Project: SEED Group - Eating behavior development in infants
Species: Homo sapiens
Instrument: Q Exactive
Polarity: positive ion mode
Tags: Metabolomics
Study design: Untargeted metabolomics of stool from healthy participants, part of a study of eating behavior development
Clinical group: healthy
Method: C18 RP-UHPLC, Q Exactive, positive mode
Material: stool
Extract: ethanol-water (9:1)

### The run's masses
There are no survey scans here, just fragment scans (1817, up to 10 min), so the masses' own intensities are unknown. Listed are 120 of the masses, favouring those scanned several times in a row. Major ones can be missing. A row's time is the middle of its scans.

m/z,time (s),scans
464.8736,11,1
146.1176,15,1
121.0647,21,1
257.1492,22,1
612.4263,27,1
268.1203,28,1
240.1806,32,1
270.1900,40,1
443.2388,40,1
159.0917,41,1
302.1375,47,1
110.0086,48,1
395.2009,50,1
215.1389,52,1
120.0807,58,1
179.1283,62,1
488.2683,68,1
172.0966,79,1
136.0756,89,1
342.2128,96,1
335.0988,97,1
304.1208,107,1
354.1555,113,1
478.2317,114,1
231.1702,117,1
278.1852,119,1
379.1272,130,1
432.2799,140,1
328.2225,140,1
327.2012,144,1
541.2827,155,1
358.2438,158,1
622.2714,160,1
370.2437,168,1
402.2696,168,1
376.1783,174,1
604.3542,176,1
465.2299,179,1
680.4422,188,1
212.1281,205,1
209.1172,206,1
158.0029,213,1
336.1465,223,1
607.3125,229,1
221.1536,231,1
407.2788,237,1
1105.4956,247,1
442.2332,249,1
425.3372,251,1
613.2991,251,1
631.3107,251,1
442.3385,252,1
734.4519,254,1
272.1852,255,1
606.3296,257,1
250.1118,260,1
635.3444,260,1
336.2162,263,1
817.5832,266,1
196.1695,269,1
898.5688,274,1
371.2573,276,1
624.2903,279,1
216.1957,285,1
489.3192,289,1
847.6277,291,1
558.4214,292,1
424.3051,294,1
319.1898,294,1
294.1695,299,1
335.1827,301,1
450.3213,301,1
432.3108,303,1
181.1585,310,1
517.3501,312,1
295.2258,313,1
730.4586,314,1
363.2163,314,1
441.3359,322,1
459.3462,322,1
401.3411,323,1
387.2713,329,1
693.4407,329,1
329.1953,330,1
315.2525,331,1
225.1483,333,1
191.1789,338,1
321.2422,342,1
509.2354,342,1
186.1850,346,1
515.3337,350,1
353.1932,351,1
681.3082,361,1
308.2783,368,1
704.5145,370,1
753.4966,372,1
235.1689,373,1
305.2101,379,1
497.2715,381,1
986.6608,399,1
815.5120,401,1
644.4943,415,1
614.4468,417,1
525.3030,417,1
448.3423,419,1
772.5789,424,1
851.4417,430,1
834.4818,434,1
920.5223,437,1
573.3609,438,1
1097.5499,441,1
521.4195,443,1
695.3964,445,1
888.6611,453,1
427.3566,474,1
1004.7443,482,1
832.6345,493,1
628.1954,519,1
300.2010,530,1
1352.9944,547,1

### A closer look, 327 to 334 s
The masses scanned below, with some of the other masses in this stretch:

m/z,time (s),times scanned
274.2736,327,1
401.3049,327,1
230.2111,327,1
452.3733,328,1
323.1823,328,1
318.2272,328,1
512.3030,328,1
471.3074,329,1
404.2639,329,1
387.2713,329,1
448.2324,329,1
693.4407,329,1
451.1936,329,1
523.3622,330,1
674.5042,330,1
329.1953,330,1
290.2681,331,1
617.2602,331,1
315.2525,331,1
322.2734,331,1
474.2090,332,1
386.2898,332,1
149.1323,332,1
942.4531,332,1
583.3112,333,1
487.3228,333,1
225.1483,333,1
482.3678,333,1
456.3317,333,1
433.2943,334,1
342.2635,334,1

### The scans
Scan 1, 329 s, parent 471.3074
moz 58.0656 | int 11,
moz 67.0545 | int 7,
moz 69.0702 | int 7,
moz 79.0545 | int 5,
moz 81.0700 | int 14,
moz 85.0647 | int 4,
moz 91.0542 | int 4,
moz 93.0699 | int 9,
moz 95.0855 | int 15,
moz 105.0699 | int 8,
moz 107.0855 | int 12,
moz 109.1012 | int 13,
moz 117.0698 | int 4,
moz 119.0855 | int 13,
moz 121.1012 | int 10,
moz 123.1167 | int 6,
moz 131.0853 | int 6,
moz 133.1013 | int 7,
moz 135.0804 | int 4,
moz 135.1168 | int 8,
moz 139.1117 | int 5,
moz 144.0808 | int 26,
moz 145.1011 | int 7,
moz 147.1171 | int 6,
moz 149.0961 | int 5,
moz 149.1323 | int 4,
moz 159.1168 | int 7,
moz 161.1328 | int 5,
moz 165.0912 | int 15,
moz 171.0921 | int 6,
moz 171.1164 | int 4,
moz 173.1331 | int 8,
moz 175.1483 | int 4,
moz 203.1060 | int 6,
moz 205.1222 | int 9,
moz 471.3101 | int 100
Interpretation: The ion is C27H44NaO5+. Confidence 0.95. Class: Steroids and steroid derivatives. This ion alone may not settle the call.

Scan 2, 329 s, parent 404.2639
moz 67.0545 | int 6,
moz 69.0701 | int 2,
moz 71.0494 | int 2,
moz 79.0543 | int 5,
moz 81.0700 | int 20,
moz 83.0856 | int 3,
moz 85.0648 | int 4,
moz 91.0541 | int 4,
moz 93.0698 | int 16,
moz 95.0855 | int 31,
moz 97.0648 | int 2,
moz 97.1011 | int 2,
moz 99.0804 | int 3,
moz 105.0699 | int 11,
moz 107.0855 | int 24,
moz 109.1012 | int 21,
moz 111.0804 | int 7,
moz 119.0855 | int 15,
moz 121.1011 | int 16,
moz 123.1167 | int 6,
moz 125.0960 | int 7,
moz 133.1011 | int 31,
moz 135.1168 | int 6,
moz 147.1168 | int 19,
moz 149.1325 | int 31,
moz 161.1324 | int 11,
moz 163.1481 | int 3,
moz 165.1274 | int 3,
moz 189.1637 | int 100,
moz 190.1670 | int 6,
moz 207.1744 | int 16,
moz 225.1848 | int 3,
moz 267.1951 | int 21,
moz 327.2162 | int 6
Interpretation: Ion C20H38NO7+, likely [M+NH4]+ of C20H34O7; structure open. Confidence 0.99.

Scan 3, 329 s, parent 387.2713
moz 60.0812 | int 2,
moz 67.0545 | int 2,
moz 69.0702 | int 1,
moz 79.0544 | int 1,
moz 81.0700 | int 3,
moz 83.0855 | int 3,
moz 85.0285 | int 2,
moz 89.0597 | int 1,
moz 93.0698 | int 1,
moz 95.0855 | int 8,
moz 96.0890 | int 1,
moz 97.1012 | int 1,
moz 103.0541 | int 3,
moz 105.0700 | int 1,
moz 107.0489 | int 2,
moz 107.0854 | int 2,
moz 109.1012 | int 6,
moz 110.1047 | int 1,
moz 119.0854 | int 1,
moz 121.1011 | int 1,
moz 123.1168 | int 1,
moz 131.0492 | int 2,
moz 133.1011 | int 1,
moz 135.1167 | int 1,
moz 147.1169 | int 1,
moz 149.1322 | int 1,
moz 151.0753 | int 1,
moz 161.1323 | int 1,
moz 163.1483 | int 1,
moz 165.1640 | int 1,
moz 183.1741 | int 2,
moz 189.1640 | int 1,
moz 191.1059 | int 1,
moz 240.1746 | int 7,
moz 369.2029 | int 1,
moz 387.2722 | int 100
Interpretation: Ion C19H40NaO6+, likely [M+Na]+ of C19H40O6; structure open. This ion alone may not settle the call. Confidence 0.82.

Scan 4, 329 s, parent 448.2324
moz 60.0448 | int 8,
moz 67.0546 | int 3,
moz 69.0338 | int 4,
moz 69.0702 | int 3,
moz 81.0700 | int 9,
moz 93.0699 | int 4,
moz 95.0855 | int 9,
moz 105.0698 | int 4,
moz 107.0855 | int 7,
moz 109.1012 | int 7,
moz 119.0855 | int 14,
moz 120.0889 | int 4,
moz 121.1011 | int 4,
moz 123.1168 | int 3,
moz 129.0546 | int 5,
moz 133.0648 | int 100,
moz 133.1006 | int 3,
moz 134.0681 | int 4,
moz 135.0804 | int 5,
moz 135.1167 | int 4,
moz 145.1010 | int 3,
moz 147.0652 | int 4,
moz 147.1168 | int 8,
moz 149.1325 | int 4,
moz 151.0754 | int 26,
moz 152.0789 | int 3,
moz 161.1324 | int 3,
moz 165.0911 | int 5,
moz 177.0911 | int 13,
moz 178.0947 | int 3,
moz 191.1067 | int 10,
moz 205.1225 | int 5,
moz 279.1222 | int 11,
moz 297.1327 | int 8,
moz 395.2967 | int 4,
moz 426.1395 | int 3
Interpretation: Ion C24H34NO7+, likely [M+NH4]+ of C24H30O7; structure open. Confidence 0.71.

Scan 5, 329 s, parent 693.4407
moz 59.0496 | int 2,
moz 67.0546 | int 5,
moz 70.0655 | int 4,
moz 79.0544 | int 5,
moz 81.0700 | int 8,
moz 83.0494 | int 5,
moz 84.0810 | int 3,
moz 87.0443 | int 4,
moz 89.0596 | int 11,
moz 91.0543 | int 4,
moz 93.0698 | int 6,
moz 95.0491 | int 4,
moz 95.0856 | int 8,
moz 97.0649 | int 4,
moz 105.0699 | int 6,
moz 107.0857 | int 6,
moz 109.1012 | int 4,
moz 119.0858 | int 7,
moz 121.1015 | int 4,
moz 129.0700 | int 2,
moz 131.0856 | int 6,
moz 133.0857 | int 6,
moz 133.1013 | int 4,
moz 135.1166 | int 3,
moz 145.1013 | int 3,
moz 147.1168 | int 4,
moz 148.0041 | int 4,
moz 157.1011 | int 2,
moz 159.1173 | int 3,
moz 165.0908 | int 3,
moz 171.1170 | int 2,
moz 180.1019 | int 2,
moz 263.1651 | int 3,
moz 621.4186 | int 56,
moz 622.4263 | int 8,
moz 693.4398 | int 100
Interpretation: Tentative composition C33H66NaO13+. This ion alone may not settle the call. Confidence 0.62.

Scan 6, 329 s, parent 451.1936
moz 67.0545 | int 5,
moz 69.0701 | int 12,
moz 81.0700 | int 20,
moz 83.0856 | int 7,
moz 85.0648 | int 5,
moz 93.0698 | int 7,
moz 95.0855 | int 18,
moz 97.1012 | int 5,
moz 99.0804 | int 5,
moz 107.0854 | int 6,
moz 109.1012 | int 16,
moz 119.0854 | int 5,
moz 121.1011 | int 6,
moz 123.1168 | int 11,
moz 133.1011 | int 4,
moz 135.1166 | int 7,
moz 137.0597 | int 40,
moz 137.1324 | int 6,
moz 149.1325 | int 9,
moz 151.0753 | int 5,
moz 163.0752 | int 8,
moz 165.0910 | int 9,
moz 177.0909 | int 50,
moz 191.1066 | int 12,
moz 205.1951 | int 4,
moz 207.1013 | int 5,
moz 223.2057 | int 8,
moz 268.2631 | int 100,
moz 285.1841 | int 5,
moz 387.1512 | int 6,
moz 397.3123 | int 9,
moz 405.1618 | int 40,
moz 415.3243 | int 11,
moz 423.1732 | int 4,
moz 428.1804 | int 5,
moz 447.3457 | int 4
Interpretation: Small ions: 123.1168 C9H15+, 109.1012 C8H13+, 95.0855 C7H11+, 81.0700 C6H9+, 69.0701 C5H9+. No formula scored well. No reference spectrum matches.

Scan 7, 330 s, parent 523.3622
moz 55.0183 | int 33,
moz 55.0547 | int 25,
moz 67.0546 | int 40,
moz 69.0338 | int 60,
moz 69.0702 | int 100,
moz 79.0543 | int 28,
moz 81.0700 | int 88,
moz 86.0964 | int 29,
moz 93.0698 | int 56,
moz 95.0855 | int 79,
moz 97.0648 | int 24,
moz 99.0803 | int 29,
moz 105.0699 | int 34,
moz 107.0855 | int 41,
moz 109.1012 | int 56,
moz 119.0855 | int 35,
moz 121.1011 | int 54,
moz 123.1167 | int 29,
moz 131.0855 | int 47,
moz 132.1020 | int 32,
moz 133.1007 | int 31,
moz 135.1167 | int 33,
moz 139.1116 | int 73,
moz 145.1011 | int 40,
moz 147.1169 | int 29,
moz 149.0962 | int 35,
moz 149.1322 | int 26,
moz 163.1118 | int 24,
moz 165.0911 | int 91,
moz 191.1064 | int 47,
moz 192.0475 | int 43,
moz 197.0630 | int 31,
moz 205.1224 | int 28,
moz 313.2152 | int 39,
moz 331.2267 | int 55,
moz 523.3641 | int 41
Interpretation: Small ions: 139.1116 C9H15O+, 95.0855 C7H11+, 81.0700 C6H9+, 69.0702 C5H9+, 69.0338 C4H5O+. No formula scored well. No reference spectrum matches.

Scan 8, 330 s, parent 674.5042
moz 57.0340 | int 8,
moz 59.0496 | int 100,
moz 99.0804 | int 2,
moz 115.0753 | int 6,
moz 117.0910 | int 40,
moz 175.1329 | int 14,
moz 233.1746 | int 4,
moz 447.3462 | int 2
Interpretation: PPG (11), CC(O)COC(C)COC(C)COC(C)COC(C)COC(C)COC(C)COC(C)COC(C)COC(C)COC(C)CO; C33H68O12, [M+NH4]+. No standard was run. Confidence 0.94. Class: Organooxygen compounds.
Chance of each structure for C33H68O12 [M+NH4]+: 0.94 PPG (11), CC(O)COC(C)COC(C)COC(C)COC(C)COC(C)COC(C)COC(C)COC(C)COC(C)COC(C)CO; 0.06 not listed

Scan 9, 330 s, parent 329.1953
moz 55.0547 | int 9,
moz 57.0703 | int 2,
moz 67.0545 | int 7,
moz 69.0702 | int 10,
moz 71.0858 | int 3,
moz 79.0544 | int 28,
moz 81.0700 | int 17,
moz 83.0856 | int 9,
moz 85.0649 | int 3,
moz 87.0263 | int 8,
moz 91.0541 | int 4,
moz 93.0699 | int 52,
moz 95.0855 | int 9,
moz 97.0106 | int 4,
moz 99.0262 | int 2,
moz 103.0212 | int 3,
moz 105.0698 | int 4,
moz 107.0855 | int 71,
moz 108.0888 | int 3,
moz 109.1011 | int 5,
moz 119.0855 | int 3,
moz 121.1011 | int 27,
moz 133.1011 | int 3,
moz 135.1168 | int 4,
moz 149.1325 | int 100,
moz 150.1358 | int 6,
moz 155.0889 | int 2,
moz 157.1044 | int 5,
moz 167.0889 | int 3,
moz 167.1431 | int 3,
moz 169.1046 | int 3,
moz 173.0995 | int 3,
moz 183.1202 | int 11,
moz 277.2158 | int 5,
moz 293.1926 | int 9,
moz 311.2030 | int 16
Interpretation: Precursor loses C6H12O6 to 149.1325. Ion C17H29O6+, likely [M+H]+ of C17H28O6; structure open. Confidence 0.85. Class: Carboxylic acids and derivatives.

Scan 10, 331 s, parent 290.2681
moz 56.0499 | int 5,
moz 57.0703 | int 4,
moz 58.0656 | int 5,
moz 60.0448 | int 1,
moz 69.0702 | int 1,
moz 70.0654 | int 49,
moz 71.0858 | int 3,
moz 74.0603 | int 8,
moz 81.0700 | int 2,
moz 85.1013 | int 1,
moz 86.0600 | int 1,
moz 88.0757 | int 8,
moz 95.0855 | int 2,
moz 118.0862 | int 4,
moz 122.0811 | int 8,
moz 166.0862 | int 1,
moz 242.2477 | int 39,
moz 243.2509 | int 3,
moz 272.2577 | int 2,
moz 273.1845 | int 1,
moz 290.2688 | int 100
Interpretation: The ion is C16H36NO3+. Confidence 0.95.

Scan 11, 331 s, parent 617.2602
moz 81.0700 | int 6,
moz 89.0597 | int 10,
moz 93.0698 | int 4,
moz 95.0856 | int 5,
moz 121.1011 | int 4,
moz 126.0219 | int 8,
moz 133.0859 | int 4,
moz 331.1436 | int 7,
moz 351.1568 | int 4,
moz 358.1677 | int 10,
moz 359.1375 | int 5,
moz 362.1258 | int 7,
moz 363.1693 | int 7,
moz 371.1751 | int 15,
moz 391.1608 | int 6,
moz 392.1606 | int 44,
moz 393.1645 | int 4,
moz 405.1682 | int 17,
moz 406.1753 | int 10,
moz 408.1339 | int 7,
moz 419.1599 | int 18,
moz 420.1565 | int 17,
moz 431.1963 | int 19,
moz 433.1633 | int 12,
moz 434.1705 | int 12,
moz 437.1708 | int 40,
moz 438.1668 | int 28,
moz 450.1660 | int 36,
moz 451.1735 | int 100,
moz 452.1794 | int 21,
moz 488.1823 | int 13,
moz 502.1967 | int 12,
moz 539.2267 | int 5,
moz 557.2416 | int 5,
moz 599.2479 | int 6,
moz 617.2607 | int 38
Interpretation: Tentative composition C33H37N4O8+. This spectrum alone may not be enough to confirm it. Confidence 0.56.

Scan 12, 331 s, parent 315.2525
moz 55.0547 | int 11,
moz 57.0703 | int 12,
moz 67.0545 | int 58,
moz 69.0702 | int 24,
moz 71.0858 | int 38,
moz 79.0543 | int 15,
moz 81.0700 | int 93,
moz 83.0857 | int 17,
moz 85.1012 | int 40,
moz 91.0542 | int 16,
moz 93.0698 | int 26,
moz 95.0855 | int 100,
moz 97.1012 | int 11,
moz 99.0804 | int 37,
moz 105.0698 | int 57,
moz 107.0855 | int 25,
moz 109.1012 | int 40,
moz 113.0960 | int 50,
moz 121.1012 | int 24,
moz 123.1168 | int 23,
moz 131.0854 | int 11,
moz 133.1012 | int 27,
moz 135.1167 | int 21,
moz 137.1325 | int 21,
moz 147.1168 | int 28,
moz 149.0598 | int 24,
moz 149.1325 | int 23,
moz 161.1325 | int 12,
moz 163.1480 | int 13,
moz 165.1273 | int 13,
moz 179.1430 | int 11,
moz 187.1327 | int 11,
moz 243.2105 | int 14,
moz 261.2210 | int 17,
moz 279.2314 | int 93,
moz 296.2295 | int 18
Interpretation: Precursor loses 2 H2O to 279.2314, 3 H2O to 261.2210. Ion C18H35O4+, likely [M+H]+ of C18H34O4; structure open. Confidence 0.93. Class: Fatty Acyls.

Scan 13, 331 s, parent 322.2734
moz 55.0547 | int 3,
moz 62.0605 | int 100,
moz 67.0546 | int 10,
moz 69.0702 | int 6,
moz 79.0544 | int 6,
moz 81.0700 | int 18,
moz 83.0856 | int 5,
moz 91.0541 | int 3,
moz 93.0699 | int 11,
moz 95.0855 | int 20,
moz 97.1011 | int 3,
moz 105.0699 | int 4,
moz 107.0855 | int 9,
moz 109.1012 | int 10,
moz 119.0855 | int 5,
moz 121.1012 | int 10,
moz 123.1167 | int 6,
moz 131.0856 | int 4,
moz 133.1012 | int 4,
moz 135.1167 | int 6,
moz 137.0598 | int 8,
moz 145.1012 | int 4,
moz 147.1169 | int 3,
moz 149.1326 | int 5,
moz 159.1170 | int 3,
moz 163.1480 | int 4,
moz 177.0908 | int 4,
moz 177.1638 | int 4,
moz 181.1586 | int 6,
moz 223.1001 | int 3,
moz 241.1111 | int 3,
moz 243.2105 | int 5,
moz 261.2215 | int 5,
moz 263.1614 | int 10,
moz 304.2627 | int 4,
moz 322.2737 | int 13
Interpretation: A weak lead: NAE 18:3, C20H35NO2, [M+H]+. Confidence 0.96.

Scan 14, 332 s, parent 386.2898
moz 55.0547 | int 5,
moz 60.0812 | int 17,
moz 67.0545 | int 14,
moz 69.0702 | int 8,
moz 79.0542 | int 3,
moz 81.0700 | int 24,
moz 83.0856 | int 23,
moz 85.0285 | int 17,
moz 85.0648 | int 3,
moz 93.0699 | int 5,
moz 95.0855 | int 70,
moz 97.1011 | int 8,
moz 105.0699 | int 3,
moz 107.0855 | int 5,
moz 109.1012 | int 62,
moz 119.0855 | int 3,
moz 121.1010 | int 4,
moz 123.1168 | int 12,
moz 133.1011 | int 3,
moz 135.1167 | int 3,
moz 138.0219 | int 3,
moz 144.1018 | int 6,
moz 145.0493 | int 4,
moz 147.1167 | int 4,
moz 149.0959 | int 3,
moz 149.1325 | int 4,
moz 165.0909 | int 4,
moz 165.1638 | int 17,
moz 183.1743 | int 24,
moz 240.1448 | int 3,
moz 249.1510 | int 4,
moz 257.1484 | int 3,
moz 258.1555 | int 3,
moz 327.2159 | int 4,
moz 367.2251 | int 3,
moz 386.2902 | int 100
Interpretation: The ion is C21H40NO5+. Confidence 1.00.

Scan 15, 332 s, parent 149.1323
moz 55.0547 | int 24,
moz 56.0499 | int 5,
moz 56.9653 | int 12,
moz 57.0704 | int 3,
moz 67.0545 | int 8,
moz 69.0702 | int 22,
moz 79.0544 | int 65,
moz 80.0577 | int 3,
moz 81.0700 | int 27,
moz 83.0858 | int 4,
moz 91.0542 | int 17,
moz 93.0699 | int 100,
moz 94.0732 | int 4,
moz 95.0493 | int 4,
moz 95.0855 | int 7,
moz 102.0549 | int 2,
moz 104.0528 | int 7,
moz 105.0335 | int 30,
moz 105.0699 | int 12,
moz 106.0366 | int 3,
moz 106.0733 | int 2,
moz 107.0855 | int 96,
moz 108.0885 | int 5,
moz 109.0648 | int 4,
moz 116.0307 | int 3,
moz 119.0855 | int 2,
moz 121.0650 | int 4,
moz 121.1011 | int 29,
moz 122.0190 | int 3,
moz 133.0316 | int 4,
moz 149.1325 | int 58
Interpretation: The ion is C11H17+. Confidence 1.00.

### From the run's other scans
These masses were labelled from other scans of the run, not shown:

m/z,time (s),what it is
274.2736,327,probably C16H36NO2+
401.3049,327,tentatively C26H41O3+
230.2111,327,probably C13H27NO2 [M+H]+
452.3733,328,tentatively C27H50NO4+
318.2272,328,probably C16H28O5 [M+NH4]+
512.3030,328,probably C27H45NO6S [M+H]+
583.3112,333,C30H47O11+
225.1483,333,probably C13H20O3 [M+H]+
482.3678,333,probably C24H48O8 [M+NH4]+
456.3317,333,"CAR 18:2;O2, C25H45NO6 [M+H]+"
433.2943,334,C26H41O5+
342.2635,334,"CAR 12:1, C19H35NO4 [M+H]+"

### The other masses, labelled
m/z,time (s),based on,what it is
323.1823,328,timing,probably [M+Na]+ of the molecule that gives 318.2272 (C16H28O5)
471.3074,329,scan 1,probably C27H44NaO5+
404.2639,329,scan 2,probably C20H34O7 [M+NH4]+
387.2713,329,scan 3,probably C19H40O6 [M+Na]+
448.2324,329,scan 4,probably C24H30O7 [M+NH4]+
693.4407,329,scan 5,tentatively C33H66NaO13+
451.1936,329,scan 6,unknown
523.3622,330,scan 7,unknown
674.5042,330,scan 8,"PPG (11), C33H68O12 [M+NH4]+, usually a lab contaminant"
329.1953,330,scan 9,probably C17H28O6 [M+H]+
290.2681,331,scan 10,C16H36NO3+
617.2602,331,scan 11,tentatively C33H37N4O8+
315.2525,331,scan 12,probably C18H34O4 [M+H]+
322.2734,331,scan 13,"tentatively NAE 18:3, C20H35NO2 [M+H]+"
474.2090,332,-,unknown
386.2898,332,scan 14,C21H40NO5+
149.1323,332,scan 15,C11H17+
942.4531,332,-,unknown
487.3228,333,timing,probably [M+Na]+ of the molecule that gives 482.3678 (C24H48O8)

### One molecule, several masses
- At 328 s, 2 masses probably come from one molecule, C16H28O5: 318.2272 [M+NH4]+ and 323.1823 [M+Na]+.
- At 333 s, 2 masses probably come from one molecule, C24H48O8: 482.3678 [M+NH4]+ and 487.3228 [M+Na]+.